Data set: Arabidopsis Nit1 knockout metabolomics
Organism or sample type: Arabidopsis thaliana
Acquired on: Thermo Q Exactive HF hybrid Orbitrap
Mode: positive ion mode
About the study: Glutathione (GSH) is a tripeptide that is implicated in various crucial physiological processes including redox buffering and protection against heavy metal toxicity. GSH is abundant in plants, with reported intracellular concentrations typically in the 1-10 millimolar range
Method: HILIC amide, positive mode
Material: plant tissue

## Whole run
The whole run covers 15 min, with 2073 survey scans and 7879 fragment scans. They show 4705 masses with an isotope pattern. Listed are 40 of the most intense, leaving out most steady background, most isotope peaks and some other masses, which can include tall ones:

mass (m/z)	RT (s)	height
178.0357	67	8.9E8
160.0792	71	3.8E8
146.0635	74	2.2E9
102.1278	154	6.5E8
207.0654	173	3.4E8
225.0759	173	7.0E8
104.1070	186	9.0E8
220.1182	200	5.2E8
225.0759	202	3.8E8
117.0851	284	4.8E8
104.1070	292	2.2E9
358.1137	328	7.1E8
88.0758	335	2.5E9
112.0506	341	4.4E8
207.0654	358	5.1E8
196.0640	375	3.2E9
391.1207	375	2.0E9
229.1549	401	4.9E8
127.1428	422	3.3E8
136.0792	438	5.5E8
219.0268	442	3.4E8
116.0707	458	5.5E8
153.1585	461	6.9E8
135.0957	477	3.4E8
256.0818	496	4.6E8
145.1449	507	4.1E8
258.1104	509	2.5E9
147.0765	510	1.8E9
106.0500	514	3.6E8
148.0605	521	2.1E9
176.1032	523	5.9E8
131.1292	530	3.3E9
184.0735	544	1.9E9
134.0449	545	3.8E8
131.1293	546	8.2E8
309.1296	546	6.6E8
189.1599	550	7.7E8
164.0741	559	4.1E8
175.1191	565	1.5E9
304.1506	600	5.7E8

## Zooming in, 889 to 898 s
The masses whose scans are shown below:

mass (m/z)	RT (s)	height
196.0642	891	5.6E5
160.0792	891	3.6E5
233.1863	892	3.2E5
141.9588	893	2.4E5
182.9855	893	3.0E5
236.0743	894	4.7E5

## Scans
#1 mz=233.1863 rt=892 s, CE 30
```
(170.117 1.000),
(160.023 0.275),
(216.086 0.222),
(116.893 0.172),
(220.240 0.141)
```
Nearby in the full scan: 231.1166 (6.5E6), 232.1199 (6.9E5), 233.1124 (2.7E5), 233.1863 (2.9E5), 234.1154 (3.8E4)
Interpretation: Best ion formula, uncertain: C11H25N2O3+.
Peak assignments: 170.117 = C9H16NO2+

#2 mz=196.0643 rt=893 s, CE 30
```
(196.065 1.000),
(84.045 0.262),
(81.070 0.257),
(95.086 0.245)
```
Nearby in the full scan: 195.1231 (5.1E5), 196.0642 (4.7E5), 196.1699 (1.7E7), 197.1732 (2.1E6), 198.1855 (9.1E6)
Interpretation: Ion C6H14NO4S+, likely [M+H]+ of C6H13NO4S; structure open. A better scan would help confirm this. The spectrum may be mixed.
Peak assignments: 196.065 = precursor; 84.045 = C4H6NO+; 81.070 = C6H9+
Possible structures for C6H13NO4S [M+H]+ (probability): MES, O=S(=O)(O)CCN1CCOCC1, p=0.10; none of these, p=0.90

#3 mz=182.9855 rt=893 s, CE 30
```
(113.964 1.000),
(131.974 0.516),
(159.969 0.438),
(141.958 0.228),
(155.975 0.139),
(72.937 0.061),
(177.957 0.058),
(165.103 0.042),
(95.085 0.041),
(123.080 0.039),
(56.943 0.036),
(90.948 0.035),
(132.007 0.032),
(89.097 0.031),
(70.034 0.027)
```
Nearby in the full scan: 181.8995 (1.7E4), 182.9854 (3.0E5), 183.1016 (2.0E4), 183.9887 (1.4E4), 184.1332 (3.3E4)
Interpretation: Likely inorganic or metal-containing ion.

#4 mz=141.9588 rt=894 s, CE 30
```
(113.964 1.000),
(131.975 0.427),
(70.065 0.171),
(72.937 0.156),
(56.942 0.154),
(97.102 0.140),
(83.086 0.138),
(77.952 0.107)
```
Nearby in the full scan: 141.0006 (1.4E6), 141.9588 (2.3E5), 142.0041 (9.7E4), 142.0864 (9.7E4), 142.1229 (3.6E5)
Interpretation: Likely inorganic or metal-containing ion. The spectrum may be mixed.

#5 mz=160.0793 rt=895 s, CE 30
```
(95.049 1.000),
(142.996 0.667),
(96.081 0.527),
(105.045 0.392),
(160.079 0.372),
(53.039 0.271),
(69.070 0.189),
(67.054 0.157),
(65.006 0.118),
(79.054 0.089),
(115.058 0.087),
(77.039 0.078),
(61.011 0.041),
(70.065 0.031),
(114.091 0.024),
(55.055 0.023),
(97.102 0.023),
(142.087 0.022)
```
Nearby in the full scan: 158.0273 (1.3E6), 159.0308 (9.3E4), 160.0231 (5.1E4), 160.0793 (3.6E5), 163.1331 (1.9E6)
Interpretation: Tentatively 6-methylsulfinylhexanenitrile, C[S+]([O-])CCCCCC#N (C7H13NOS, [M+H]+).
Peak assignments: 160.079 = precursor; 115.058 = C6H11S+ (CH3NO lost); 96.081 = C6H10N+ (CH4OS lost); 95.049 = C6H7O+; 79.054 = C6H7+; 77.039 = C6H5+; 69.070 = C5H9+ (C2H5NOS lost); 67.054 = C5H7+ (C2H7NOS lost); 65.006 = CH5OS+ (C6H9N lost); 61.011 = C2H5S+ (C5H9NO lost); 53.039 = C4H5+ (C3H9NOS lost)
Possible structures for C7H13NOS [M+H]+ (probability): 6-methylsulfinylhexanenitrile, C[S+]([O-])CCCCCC#N, p=0.52; 6-(methylthio)hexanenitrile oxide, CSCCCCCC#[N+][O-], p=0.07; none of these, p=0.41

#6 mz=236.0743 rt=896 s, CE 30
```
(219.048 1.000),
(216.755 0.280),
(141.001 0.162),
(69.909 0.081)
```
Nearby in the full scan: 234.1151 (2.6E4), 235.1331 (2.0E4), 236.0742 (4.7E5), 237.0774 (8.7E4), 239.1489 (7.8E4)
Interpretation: Best ion formula, uncertain: C12H14NO2S+.
Peak assignments: 219.048 = C12H11O2S+ (NH3 lost); 141.001 = C6H5O2S+ (C6H9N lost)

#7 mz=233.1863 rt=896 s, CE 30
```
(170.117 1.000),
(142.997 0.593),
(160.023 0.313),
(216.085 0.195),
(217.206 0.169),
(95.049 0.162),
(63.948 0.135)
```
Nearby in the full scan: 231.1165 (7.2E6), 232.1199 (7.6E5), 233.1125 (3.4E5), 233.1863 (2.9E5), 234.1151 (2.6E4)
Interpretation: Best ion formula, uncertain: C11H25N2O3+. Much of the strong signal is not assigned to this ion. The spectrum may be mixed.

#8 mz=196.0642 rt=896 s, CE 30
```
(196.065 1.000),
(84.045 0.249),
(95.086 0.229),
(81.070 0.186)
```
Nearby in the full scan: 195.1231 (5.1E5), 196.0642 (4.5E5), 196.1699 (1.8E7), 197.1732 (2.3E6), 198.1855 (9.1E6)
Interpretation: Ion C6H14NO4S+, likely [M+H]+ of C6H13NO4S; structure open. A better scan would help confirm this. The spectrum may be mixed.
Peak assignments: 196.065 = precursor; 84.045 = C4H6NO+; 81.070 = C6H9+
Possible structures for C6H13NO4S [M+H]+ (probability): MES, O=S(=O)(O)CCN1CCOCC1, p=0.10; none of these, p=0.90

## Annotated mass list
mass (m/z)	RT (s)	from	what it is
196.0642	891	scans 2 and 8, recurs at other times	probably C6H13NO4S [M+H]+ (the spectrum may be mixed) (perhaps background, or a peak's tail)
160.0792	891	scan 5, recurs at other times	tentatively 6-methylsulfinylhexanenitrile, C7H13NOS [M+H]+ (perhaps background, or a peak's tail)
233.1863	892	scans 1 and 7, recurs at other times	tentatively C11H25N2O3+ (perhaps background, or a peak's tail)
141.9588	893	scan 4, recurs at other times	probably an inorganic or metal-containing ion (perhaps background, or a peak's tail)
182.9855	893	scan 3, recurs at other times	probably an inorganic or metal-containing ion (perhaps background, or a peak's tail)
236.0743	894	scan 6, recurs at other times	tentatively C12H14NO2S+ (perhaps background, or a peak's tail)